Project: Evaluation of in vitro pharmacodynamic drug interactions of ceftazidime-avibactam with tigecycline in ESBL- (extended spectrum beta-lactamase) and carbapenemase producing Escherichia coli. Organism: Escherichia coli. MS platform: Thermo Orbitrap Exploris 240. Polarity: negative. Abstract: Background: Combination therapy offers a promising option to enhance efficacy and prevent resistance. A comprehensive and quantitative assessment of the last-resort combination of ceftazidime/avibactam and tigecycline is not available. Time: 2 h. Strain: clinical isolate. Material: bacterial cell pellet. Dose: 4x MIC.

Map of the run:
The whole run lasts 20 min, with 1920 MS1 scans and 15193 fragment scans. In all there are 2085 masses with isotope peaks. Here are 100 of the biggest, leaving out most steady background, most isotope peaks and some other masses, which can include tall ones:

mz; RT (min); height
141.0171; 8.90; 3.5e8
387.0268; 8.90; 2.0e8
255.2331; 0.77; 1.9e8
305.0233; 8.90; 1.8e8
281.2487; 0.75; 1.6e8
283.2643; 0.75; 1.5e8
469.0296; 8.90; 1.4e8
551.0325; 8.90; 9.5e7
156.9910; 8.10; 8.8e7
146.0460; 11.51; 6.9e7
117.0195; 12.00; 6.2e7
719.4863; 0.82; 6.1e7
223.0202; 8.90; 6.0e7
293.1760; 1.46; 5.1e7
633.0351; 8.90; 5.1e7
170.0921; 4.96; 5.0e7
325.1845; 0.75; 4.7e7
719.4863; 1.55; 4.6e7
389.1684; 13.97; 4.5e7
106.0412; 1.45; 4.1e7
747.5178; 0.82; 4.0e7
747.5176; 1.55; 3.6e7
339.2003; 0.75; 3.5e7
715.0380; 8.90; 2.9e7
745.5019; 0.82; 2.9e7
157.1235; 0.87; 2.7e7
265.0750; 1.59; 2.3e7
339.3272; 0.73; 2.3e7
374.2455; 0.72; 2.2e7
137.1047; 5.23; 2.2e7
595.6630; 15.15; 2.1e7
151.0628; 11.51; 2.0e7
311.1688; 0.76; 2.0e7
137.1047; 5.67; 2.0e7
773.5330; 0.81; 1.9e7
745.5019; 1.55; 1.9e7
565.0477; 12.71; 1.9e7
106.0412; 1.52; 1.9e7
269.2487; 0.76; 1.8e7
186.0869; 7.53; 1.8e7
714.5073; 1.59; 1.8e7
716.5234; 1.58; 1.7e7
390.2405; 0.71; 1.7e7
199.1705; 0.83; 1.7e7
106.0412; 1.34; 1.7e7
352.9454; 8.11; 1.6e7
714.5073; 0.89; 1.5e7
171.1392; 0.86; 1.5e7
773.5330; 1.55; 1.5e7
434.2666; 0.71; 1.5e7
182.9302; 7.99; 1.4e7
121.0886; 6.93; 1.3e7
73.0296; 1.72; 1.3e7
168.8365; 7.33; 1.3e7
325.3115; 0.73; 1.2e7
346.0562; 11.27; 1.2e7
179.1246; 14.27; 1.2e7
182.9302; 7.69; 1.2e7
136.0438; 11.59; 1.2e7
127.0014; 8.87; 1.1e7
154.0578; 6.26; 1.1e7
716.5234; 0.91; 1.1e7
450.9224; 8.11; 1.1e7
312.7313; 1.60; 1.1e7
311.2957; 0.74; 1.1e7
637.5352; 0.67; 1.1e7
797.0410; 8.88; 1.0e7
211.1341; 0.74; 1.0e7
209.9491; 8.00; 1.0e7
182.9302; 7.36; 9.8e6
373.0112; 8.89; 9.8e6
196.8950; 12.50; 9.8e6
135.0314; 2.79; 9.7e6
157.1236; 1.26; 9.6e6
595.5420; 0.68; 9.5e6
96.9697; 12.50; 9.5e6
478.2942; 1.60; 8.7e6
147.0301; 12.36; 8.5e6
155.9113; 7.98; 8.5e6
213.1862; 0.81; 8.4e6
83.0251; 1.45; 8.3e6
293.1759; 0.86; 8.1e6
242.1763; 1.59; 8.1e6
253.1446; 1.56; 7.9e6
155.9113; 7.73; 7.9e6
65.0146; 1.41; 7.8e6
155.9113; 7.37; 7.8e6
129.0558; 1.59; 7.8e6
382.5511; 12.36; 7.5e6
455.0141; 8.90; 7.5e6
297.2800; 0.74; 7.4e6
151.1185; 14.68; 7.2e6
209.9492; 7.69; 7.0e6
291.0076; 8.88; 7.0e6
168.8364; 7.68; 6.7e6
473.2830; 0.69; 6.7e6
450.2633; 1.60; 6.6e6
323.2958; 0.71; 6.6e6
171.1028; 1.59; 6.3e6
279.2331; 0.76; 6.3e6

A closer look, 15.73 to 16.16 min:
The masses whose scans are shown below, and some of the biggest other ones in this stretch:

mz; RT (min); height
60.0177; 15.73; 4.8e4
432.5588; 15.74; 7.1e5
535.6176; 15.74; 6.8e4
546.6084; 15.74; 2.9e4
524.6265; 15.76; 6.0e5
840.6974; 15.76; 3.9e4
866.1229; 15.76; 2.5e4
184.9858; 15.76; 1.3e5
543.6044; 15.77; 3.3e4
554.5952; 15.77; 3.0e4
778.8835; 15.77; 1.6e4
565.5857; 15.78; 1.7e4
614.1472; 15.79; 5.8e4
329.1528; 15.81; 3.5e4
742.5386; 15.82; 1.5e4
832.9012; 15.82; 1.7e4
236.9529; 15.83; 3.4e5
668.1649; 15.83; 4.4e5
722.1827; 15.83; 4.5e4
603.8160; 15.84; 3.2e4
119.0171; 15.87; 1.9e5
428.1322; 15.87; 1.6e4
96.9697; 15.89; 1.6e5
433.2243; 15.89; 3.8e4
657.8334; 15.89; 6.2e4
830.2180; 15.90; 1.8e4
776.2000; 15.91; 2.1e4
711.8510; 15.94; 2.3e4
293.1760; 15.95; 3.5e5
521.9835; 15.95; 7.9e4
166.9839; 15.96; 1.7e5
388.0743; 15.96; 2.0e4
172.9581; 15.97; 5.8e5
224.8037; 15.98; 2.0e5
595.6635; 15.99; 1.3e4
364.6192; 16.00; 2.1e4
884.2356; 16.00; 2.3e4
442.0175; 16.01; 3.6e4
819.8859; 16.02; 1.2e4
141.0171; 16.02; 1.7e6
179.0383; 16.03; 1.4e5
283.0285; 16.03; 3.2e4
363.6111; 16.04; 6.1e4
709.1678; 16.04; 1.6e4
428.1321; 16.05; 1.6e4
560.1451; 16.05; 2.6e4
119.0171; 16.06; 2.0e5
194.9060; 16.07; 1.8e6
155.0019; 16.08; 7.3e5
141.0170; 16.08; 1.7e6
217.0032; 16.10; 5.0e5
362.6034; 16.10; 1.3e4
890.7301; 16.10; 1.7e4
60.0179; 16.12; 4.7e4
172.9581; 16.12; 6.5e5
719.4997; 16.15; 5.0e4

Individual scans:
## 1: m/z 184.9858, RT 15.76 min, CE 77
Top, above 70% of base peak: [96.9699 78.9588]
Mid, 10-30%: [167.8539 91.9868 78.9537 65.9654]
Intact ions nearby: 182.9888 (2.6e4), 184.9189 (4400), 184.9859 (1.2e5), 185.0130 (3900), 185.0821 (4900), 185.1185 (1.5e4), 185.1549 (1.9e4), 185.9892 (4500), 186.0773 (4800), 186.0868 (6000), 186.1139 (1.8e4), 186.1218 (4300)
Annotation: Likely formula C3H7O7P ([M-H]-, ion C3H6O7P-). (p = 0.94).
Chance of each structure for C3H7O7P [M-H]-: 15% 3-phosphoglyceric acid, O=C(O)C(O)COP(=O)(O)O; 14% 2-phosphoglyceric acid, O=C(O)C(CO)OP(=O)(O)O; 71% none of these
Peak assignments: 78.9588 O3P-; 96.9699 H2O4P- loss of C3H4O3

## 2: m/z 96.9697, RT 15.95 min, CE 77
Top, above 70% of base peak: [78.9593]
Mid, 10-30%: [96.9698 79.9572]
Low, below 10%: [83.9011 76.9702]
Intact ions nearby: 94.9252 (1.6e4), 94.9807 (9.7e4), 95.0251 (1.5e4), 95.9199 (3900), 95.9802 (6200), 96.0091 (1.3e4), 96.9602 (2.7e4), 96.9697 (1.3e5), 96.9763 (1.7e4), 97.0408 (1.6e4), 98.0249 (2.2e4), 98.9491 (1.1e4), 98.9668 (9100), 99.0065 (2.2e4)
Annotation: Ion formula probably CH2ClO3-. This scan alone may not settle the call. (p = 0.87).
Chance of each structure for CH3ClO3 [M-H]-: 21% chloromethanetriol, OC(O)(O)Cl; 79% none of these
Peak assignments: 78.9593 CClO2- loss of H2O; 96.9698 CH2ClO3- precursor

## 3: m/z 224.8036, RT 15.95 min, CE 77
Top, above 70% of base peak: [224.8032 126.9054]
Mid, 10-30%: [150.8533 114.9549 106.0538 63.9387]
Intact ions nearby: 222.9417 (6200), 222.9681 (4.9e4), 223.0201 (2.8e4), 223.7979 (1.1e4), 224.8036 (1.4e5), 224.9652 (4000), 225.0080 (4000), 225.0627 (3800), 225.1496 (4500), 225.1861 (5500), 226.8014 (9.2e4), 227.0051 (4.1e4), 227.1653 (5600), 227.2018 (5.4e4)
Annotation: Likely inorganic or metal-containing ion. (p = 0.65)

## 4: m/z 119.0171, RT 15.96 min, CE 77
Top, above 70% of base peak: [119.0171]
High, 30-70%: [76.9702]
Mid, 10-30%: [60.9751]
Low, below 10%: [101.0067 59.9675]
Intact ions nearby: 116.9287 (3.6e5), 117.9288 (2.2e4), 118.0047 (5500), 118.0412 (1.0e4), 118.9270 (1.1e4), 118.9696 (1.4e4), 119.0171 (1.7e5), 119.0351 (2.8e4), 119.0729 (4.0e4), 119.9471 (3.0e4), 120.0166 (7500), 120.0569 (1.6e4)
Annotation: Ion formula probably C4H7O2S-. (p = 0.51). Class: Sulfonyls.
Peak assignments: 60.9751 CHOS- loss of C3H6O; 76.9702 CHO2S- loss of C3H6; 101.0067 C4H5OS- loss of H2O; 119.0171 C4H7O2S- precursor

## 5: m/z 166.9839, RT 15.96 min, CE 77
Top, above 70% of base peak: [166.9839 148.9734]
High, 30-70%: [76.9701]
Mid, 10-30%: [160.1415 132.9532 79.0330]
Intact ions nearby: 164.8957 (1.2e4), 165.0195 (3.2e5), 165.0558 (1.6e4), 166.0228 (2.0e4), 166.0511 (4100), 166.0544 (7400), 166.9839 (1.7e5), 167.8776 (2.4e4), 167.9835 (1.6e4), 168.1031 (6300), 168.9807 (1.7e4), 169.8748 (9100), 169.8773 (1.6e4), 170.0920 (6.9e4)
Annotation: Likely inorganic or metal-containing ion. (p = 0.65)

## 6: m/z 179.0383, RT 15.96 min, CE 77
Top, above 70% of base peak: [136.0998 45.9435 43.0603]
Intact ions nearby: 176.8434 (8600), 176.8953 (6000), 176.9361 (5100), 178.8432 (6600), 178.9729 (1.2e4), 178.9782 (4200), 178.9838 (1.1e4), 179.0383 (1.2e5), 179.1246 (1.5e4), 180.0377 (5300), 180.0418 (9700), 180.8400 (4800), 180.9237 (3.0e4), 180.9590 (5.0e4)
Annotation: Ion formula probably C6H11O4S-. This scan alone may not settle the call. Some main peaks are unassigned, so the spectrum may be mixed.

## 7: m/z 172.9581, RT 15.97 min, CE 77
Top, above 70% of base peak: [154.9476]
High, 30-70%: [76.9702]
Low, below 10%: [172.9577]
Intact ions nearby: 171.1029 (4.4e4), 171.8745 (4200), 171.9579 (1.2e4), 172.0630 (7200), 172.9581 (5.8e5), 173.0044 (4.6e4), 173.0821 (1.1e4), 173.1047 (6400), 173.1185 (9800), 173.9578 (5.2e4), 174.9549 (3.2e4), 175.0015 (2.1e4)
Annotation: Ion formula probably C2H5O5S2-. Another ion of the same compound would help confirm this. (p = 0.62).
Peak assignments: 76.9702 CHO2S- loss of CH4O3S; 154.9476 C2H3O4S2- loss of H2O; 172.9577 C2H5O5S2- precursor

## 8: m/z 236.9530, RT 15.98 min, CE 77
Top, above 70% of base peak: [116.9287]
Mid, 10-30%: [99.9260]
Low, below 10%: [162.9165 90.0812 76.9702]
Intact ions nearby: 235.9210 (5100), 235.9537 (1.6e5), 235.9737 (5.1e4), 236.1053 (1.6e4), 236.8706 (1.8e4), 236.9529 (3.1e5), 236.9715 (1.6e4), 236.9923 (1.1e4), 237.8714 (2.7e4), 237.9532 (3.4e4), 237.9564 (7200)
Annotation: Likely metal adduct ion. (p = 0.53)

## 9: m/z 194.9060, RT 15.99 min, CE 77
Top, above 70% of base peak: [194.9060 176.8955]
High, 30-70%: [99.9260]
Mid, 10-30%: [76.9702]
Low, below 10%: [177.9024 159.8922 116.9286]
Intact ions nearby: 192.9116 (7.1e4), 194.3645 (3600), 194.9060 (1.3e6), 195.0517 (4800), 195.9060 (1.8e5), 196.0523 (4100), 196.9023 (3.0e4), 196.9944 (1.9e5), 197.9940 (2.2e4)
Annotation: Likely inorganic or metal-containing ion. (p = 0.80)

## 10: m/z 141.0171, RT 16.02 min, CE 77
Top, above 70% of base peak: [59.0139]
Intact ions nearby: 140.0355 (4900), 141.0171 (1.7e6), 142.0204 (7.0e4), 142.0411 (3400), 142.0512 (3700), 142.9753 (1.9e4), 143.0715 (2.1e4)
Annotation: Ion formula probably C4H6NaO4-. Another ion of the same compound would help confirm this. (p = 0.86).
Peak assignments: 59.0139 C2H3O2- loss of C2H3NaO2

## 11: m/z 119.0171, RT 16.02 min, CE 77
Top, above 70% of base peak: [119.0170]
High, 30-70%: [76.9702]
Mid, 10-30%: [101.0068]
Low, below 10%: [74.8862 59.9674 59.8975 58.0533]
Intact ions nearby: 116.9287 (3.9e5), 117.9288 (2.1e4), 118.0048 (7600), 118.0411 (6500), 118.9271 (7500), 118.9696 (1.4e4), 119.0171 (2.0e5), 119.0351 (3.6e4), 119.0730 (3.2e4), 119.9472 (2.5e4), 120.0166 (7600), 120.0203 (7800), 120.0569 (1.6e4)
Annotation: Ion formula probably C4H7O2S-. This scan alone may not settle the call. (p = 0.87).
Chance of each structure for C4H8O2S [M-H]-: 11% Allyl methyl sulfone, C=CCS(C)(=O)=O; 89% none of these
Peak assignments: 76.9702 CHO2S- loss of C3H6; 101.0068 C4H5OS- loss of H2O; 119.0170 C4H7O2S- precursor

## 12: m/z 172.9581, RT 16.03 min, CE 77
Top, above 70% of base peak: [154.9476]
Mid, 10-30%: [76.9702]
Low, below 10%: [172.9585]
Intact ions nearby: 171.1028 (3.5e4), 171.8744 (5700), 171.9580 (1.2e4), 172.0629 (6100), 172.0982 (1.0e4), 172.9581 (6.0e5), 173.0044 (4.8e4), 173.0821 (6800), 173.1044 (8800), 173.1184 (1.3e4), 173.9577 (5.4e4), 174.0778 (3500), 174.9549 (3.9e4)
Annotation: Ion formula probably C2H5O5S2-. This scan alone may not settle the call. (p = 0.88).
Peak assignments: 76.9702 CHO2S- loss of CH4O3S; 154.9476 C2H3O4S2- loss of H2O; 172.9585 C2H5O5S2- precursor

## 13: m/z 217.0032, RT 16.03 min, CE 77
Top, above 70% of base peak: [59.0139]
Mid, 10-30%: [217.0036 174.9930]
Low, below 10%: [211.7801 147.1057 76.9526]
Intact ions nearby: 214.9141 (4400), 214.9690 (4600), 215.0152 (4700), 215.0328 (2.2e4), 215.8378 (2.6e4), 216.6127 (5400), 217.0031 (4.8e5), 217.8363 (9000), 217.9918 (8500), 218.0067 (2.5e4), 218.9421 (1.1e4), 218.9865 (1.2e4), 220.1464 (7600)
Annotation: Precursor loses C2H2O to 174.9930. Candidate ion formulas, none certain: C4H11O6P2- 0.19. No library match.

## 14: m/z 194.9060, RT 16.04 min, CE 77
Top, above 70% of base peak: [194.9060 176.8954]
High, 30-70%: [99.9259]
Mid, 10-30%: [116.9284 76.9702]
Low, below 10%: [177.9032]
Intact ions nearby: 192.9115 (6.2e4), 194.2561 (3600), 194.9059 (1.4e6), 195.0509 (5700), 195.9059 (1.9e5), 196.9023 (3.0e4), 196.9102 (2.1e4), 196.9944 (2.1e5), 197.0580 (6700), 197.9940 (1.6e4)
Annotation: Likely inorganic or metal-containing ion. (p = 0.80)

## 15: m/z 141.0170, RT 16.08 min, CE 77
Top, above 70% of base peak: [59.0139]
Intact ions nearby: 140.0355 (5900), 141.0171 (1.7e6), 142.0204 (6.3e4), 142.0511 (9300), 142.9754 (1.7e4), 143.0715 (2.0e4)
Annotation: Ion formula probably C4H4F3O2-. (p = 0.54).
Chance of each structure for C4H5F3O2 [M-H]-: 13% CCOC(=O)C(F)(F)F; 87% none of these
Peak assignments: 59.0139 C2H3O2- loss of C2HF3

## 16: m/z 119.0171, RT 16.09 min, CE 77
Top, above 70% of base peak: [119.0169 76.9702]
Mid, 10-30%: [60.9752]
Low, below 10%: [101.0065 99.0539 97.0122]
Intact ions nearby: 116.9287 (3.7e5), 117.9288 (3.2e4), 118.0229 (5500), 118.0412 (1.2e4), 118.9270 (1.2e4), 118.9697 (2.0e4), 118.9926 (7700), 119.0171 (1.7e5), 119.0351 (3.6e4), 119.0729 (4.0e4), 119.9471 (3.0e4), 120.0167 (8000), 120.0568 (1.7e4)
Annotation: Ion formula probably C4H7O2S-. (p = 0.51). Class: Sulfonyls.
Peak assignments: 60.9752 CHOS- loss of C3H6O; 76.9702 CHO2S- loss of C3H6; 101.0065 C4H5OS- loss of H2O; 119.0169 C4H7O2S- precursor

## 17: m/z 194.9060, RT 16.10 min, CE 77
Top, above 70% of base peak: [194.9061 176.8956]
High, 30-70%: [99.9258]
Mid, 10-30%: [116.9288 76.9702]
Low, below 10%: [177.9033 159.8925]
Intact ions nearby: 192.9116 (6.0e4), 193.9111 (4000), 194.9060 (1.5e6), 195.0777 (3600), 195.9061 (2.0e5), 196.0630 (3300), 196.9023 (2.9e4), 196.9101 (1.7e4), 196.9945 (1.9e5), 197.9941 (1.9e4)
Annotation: Likely inorganic or metal-containing ion. (p = 0.80)

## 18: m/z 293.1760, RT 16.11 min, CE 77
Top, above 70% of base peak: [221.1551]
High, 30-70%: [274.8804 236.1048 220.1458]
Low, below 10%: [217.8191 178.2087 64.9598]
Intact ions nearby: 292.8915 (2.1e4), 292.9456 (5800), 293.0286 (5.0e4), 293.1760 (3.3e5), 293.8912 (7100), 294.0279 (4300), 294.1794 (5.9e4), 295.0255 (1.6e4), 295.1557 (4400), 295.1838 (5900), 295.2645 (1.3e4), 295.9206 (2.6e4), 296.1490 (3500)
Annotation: Ion formula C17H25O4-; adduct and structure open. This scan alone may not settle the call. (p = 0.98).
Peak assignments: 221.1551 C14H21O2- loss of C3H4O2; 236.1048 C13H16O4-•

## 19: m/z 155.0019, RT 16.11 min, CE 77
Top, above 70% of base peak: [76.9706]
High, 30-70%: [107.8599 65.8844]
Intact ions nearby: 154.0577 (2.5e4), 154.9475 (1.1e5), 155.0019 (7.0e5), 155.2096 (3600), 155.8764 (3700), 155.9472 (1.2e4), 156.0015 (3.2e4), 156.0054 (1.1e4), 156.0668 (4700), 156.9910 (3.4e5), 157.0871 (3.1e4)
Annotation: Ion formula probably C3H7O5S-. (p = 0.70).
Chance of each structure for C3H8O5S [M-H]-: 11% methyl 2,2-dihydroxyethanesulfonate, COS(=O)(=O)CC(O)O; 89% none of these
Peak assignments: 76.9706 CHO2S- loss of C2H6O3

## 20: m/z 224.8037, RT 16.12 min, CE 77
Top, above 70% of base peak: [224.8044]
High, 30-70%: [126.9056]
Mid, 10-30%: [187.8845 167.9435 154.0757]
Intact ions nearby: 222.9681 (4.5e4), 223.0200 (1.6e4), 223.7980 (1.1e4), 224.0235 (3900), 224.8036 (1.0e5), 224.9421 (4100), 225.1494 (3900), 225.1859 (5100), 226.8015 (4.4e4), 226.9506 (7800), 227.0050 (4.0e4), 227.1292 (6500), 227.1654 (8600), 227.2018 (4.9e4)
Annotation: Likely inorganic or metal-containing ion. (p = 0.65)

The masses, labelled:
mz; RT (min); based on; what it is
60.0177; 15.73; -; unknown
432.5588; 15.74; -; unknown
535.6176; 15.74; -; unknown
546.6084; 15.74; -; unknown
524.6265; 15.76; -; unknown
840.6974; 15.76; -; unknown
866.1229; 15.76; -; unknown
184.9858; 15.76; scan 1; probably C3H7O7P [M-H]-
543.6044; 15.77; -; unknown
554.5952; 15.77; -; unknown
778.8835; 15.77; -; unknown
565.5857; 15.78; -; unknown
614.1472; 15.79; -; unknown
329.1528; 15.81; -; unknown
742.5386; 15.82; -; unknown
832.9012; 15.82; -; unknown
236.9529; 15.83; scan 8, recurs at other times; probably a metal adduct ion (perhaps background, or a peak's tail)
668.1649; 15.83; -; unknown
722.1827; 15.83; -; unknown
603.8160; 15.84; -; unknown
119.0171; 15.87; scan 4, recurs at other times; tentatively C4H7O2S- (perhaps background, or a peak's tail)
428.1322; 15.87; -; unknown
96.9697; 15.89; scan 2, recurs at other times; tentatively CH2ClO3- (perhaps background, or a peak's tail)
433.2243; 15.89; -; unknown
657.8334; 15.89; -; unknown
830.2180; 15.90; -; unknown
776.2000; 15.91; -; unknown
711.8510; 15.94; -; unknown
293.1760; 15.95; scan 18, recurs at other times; probably C17H25O4- (perhaps background, or a peak's tail)
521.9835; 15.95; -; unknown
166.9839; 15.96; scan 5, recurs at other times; probably an inorganic or metal-containing ion (perhaps background, or a peak's tail)
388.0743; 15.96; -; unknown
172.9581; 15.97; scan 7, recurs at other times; tentatively C2H5O5S2- (perhaps background, or a peak's tail)
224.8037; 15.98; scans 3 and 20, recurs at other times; probably an inorganic or metal-containing ion (perhaps background, or a peak's tail)
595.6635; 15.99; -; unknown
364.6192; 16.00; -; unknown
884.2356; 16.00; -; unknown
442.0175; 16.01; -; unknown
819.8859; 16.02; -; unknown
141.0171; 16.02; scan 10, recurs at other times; tentatively C4H6NaO4- (perhaps background, or a peak's tail)
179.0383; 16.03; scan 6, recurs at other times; tentatively C6H11O4S- (the spectrum may be mixed) (perhaps background, or a peak's tail)
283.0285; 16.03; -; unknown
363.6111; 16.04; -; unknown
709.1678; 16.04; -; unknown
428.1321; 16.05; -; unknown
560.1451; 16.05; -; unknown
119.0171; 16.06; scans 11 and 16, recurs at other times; tentatively C4H7O2S- (perhaps background, or a peak's tail)
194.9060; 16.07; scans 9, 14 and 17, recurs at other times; probably an inorganic or metal-containing ion (perhaps background, or a peak's tail)
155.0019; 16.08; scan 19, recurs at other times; tentatively C3H7O5S- (perhaps background, or a peak's tail)
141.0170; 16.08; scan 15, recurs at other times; tentatively C4H4F3O2- (perhaps background, or a peak's tail)
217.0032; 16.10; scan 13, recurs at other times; unknown (perhaps background, or a peak's tail)
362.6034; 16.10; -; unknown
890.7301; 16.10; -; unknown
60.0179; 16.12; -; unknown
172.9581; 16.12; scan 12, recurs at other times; tentatively C2H5O5S2- (perhaps background, or a peak's tail)
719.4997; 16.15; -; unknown